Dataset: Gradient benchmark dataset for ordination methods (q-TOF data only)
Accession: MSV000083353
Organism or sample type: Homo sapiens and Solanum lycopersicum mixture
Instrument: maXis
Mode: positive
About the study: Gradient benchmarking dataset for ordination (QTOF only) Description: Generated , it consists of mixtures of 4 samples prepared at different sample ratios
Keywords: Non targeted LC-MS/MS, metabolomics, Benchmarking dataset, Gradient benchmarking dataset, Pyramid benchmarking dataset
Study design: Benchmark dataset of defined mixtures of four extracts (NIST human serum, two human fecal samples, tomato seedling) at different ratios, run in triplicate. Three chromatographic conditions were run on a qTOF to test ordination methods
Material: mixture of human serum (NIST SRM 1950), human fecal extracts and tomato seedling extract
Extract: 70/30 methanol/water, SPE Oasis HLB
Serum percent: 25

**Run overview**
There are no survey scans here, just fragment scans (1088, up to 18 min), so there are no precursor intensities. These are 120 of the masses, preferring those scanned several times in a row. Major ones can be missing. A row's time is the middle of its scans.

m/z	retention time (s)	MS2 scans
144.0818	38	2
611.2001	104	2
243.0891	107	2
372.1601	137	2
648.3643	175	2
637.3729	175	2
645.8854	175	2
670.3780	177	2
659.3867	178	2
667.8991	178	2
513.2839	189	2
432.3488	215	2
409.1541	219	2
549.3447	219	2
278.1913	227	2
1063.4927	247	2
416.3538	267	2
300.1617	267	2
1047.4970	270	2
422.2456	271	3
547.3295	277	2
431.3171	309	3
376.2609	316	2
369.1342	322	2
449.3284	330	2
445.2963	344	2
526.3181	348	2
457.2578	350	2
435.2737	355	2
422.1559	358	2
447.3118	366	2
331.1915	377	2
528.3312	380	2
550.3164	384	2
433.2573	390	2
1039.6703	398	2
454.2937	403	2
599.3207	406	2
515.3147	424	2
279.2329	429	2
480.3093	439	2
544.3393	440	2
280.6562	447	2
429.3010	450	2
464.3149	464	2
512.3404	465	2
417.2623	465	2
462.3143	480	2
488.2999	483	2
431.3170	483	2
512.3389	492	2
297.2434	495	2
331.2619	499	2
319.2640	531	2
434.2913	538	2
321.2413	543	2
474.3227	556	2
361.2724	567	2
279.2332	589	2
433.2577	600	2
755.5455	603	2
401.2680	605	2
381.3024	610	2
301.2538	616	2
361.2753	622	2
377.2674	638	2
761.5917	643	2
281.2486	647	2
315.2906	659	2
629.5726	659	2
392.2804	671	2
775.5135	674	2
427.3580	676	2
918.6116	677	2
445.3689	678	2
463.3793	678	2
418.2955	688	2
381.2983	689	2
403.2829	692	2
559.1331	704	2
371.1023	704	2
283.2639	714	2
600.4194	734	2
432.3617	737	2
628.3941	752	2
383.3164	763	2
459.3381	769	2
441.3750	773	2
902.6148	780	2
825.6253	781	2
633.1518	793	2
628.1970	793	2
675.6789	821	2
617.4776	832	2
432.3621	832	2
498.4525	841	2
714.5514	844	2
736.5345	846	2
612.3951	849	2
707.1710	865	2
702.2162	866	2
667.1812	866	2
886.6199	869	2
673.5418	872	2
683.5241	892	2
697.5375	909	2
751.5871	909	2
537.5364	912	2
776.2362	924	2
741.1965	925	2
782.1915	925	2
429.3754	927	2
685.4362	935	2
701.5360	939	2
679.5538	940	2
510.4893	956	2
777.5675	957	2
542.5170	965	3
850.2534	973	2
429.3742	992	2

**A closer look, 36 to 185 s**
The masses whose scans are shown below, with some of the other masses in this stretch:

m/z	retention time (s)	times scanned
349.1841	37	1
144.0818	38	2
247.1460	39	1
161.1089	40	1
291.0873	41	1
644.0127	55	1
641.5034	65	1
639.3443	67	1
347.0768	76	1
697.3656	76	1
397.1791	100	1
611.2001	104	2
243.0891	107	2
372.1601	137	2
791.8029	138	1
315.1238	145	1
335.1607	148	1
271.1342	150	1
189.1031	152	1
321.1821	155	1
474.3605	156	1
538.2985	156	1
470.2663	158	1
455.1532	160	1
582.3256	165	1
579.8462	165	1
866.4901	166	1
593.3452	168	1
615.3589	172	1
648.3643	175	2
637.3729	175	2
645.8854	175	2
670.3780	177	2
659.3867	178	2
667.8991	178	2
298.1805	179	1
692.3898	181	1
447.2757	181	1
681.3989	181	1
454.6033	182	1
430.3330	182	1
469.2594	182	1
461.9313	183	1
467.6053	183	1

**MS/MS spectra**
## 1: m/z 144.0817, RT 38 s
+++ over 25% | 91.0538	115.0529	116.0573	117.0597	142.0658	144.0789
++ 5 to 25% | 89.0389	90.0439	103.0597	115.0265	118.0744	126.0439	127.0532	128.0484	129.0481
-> Low-mass fragments fit 142.0658 C10H8N+, 91.0538 C7H7+, 89.0389 C7H5+.

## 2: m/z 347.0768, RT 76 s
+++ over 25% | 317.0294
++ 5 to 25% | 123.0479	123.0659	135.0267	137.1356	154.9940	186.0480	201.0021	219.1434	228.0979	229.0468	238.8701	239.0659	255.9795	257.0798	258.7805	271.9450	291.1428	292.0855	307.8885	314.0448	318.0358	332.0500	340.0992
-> Likely formula C17H14O8 ([M+H]+, ion C17H15O8+). Confidence 0.89.
Candidates for C17H14O8 [M+H]+, with the chance of each:
- COc1c(O)c(OC)c2oc(-c3ccc(O)c(O)c3)cc(=O)c2c1O (10%)
- other (90%)
Annotated peaks:
- m/z 201.0021 C7H5O7+
- m/z 257.0798 C15H13O4+ (loss of C2H2O4)
- m/z 317.0294 C15H9O8+ (loss of C2H6)
- m/z 318.0358 C15H10O8+•

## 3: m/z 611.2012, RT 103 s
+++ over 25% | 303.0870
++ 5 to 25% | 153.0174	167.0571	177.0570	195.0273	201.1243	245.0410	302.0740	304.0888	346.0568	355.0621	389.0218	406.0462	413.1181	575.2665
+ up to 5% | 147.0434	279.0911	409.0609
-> Tentatively Hesperidin, COc1ccc(C2CC(=O)c3c(O)cc(OC4OC(COC5OC(C)C(O)C(O)C5O)C(O)C(O)C4O)cc3O2)cc1O or a related isomer (C28H34O15, [M+H]+). A better scan would help confirm this. Confidence 0.63.
Candidates for C28H34O15 [M+H]+, with the chance of each:
- Hesperidin, COc1ccc(C2CC(=O)c3c(O)cc(OC4OC(COC5OC(C)C(O)C(O)C5O)C(O)C(O)C4O)cc3O2)cc1O (6%)
- Neohesperidin, COc1ccc(C2CC(=O)c3c(O)cc(OC4OC(CO)C(O)C(O)C4OC4OC(C)C(O)C(O)C4O)cc3O2)cc1O (4%)
- COc1cc(O)cc(C2CC(=O)c3c(O)cc(OC4OC(CO)C(O)C(O)C4OC4OC(C)C(O)C(O)C4O)cc3O2)c1 (3%)
- other (87%)
Annotated peaks:
- m/z 147.0434 C9H7O2+
- m/z 153.0174 C7H5O4+
- m/z 303.0870 C16H15O6+
- m/z 409.0609 C14H17O14+

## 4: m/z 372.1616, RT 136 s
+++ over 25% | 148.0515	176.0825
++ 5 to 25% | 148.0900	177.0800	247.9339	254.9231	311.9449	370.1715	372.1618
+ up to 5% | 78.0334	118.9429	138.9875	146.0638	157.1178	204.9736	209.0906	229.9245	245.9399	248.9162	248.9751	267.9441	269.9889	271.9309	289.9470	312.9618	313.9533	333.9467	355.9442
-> Tentatively Trazodone, O=c1n(CCCN2CCN(c3cccc(Cl)c3)CC2)nc2ccccn12 or a related isomer (C19H22ClN5O, [M+H]+). A better scan would help confirm this. Confidence 0.56.
Candidates for C19H22ClN5O [M+H]+, with the chance of each:
- Trazodone, O=c1n(CCCN2CCN(c3cccc(Cl)c3)CC2)nc2ccccn12 (36%)
- O=c1n(CCCN2CCN(c3ccc(Cl)cc3)CC2)nc2ccccn12 (6%)
- other (58%)
Annotated peaks:
- m/z 176.0825 C9H10N3O+
- m/z 372.1618 C19H23ClN5O+ (precursor)

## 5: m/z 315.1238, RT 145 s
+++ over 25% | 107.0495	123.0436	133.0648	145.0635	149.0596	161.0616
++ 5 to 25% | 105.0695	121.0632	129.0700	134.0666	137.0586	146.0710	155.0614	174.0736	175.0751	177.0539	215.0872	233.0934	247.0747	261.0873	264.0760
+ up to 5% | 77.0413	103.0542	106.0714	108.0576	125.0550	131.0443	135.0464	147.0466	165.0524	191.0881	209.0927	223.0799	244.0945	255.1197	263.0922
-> Likely formula C18H18O5 ([M+H]+, ion C18H19O5+). Confidence 0.91. Likely class: Furanoid lignans.
Candidates for C18H18O5 [M+H]+, with the chance of each:
- 5-Hydroxyenterolactone, O=C1OCC(Cc2cccc(O)c2)C1Cc1cc(O)cc(O)c1 (21%)
- 4'-Hydroxyenterolactone, O=C1OCC(Cc2ccc(O)c(O)c2)C1Cc1cccc(O)c1 (10%)
- 4-Hydroxyenterolactone, O=C1OCC(Cc2cccc(O)c2)C1Cc1ccc(O)c(O)c1 (8%)
- 2-Hydroxyenterolactone, O=C1OCC(Cc2cccc(O)c2)C1Cc1cccc(O)c1O (4%)
- 6-Hydroxyenterolactone, O=C1OCC(Cc2cccc(O)c2)C1Cc1cc(O)ccc1O (4%)
- other (53%)
Annotated peaks:
- m/z 103.0542 C8H7+
- m/z 105.0695 C8H9+
- m/z 107.0495 C7H7O+
- m/z 123.0436 C7H7O2+
- m/z 129.0700 C10H9+
- m/z 133.0648 C9H9O+
- m/z 149.0596 C9H9O2+
- m/z 175.0751 C11H11O2+
- m/z 177.0539 C10H9O3+
- m/z 247.0747 C17H11O2+
- m/z 263.0922 C14H15O5+ (loss of C4H4)

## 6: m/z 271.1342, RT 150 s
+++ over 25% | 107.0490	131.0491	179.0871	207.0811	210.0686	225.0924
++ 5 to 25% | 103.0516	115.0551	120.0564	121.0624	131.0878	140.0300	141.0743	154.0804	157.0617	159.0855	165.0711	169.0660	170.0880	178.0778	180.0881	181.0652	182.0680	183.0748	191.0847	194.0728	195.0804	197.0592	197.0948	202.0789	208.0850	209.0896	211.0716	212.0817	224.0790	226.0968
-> Losses from the precursor: C2H6O to 225.0924. Low-mass fragments fit 115.0551 C9H7+.

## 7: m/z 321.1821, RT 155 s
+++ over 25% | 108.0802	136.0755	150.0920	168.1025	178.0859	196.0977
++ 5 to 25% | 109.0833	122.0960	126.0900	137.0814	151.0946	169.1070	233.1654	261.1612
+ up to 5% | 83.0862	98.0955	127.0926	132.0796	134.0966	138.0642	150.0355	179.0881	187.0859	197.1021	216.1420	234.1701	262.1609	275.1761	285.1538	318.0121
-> Likely formula C17H24N2O4 ([M+H]+, ion C17H25N2O4+). Confidence 0.89.
Annotated peaks:
- m/z 98.0955 C6H12N+
- m/z 108.0802 C7H10N+
- m/z 122.0960 C8H12N+
- m/z 134.0966 C9H12N+
- m/z 136.0755 C8H10NO+
- m/z 150.0920 C9H12NO+
- m/z 168.1025 C9H14NO2+
- m/z 178.0859 C10H12NO2+
- m/z 196.0977 C10H14NO3+
- m/z 233.1654 C14H21N2O+ (loss of C3H4O3)
- m/z 261.1612 C15H21N2O2+ (loss of C2H4O2)
- m/z 275.1761 C16H23N2O2+ (loss of CH2O2)

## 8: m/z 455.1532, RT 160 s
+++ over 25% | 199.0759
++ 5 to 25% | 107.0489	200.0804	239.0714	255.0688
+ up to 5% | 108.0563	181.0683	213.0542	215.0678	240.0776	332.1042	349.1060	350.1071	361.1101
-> Likely formula C28H22O6 ([M+H]+, ion C28H23O6+). Confidence 0.97.
Annotated peaks:
- m/z 107.0489 C7H7O+
- m/z 199.0759 C13H11O2+
- m/z 239.0714 C15H11O3+
- m/z 349.1060 C21H17O5+

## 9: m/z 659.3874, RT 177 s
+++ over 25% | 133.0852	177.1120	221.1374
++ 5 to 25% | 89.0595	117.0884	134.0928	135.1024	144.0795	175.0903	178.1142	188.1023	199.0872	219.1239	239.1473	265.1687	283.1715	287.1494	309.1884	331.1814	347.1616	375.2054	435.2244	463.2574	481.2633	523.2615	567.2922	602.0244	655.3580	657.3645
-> Low-mass fragments fit 135.1024 C6H15O3+, 89.0595 C4H9O2+.

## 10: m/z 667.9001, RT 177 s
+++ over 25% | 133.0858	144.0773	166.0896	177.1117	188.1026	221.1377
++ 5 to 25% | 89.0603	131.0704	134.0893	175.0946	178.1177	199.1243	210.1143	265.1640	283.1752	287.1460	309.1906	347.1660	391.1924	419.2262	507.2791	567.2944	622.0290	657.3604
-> Low-mass fragments fit 131.0704 C6H11O3+, 89.0603 C4H9O2+.

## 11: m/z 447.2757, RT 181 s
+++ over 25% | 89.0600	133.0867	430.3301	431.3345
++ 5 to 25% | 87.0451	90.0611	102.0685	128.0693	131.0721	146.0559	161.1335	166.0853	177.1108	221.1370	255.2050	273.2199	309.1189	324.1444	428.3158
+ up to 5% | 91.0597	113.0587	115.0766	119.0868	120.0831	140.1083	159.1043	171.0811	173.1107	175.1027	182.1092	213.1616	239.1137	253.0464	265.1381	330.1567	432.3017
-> Low-mass fragments fit 133.0867 C6H13O3+, 89.0600 C4H9O2+.

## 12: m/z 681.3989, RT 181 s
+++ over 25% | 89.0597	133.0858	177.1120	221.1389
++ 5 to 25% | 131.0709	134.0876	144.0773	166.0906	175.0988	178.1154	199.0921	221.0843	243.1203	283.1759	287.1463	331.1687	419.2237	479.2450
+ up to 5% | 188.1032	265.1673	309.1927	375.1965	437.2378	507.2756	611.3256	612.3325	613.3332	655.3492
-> Low-mass fragments fit 131.0709 C6H11O3+, 89.0597 C4H9O2+.

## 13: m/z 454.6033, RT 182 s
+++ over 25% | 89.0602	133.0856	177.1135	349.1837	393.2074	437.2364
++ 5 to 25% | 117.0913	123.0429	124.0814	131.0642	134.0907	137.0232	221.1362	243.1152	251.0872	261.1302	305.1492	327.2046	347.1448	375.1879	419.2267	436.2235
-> Low-mass fragments fit 117.0913 C6H13O2+, 89.0602 C4H9O2+.

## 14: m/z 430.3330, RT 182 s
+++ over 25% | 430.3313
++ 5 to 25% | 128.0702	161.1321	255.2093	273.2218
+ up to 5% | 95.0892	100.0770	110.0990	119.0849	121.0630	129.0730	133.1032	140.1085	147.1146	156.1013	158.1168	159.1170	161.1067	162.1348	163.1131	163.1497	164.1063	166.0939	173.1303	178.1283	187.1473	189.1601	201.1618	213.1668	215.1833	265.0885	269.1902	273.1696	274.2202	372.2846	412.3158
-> Likely formula C27H43NO3 ([M+H]+, ion C27H44NO3+). A better scan would help confirm this. Confidence 0.86.
Annotated peaks:
- m/z 128.0702 C6H10NO2+
- m/z 156.1013 C8H14NO2+
- m/z 158.1168 C8H16NO2+
- m/z 159.1170 C12H15+
- m/z 161.1321 C12H17+
- m/z 269.1902 C19H25O+
- m/z 273.2218 C19H29O+
- m/z 430.3313 C27H44NO3+ (precursor)

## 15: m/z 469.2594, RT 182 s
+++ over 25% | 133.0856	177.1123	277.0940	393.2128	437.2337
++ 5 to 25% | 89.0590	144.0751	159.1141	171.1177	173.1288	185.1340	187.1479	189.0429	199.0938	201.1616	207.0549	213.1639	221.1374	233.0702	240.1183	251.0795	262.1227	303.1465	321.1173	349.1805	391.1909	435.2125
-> Low-mass fragments fit 171.1177 C13H15+, 89.0590 C4H9O2+.

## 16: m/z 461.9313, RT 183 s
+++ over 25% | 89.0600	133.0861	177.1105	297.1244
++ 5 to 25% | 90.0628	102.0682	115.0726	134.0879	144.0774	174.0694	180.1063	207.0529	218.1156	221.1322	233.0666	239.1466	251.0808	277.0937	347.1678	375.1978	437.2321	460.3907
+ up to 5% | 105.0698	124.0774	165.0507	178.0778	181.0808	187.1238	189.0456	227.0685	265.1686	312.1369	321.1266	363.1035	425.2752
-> Low-mass fragments fit 133.0861 C6H13O3+, 89.0600 C4H9O2+.

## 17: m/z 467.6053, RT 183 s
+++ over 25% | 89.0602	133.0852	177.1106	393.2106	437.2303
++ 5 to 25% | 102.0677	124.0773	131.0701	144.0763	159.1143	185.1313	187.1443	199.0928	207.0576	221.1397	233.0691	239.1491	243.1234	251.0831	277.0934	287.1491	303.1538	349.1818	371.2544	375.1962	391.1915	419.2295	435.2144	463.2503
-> Low-mass fragments fit 144.0763 C5H10N3O2+, 89.0602 C4H9O2+.

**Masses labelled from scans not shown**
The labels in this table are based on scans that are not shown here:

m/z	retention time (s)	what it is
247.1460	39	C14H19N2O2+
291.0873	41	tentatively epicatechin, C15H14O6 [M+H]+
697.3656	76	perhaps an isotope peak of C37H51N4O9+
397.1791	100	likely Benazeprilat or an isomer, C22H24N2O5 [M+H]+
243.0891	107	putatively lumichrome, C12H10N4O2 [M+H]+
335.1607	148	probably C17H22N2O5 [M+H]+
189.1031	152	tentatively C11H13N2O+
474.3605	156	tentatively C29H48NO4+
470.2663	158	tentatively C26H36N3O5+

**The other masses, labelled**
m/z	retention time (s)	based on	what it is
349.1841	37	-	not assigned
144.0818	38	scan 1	not assigned
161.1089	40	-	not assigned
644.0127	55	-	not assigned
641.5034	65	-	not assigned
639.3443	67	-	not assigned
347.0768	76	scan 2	probably C17H14O8 [M+H]+
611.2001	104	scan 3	tentatively Hesperidin or an isomer, C28H34O15 [M+H]+
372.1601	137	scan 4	tentatively Trazodone or an isomer, C19H22ClN5O [M+H]+
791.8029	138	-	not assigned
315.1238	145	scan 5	probably C18H18O5 [M+H]+
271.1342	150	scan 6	not assigned
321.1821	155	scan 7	probably C17H24N2O4 [M+H]+
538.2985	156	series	likely an ethoxylated polymer, in a series 44.026 Da apart in neutral mass
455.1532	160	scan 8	probably C28H22O6 [M+H]+
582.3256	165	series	likely an ethoxylated polymer, in a series 44.026 Da apart in neutral mass
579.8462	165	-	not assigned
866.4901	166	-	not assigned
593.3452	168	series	likely an ethoxylated polymer, in a series 44.026 Da apart in neutral mass
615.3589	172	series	likely an ethoxylated polymer, in a series 44.026 Da apart in neutral mass
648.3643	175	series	likely an ethoxylated polymer, in a series 44.026 Da apart in neutral mass
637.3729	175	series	likely an ethoxylated polymer, in a series 44.026 Da apart in neutral mass
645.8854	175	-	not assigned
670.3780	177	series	likely an ethoxylated polymer, in a series 44.026 Da apart in neutral mass
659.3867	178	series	likely an ethoxylated polymer, in a series 44.026 Da apart in neutral mass
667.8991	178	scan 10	not assigned
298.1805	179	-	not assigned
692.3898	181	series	likely an ethoxylated polymer, in a series 44.026 Da apart in neutral mass
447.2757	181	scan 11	not assigned
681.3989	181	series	likely an ethoxylated polymer, in a series 44.026 Da apart in neutral mass
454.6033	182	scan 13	not assigned
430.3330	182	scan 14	probably C27H43NO3 [M+H]+
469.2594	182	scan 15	not assigned
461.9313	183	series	likely an ethoxylated polymer, in a series 44.026 Da apart in neutral mass
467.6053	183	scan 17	not assigned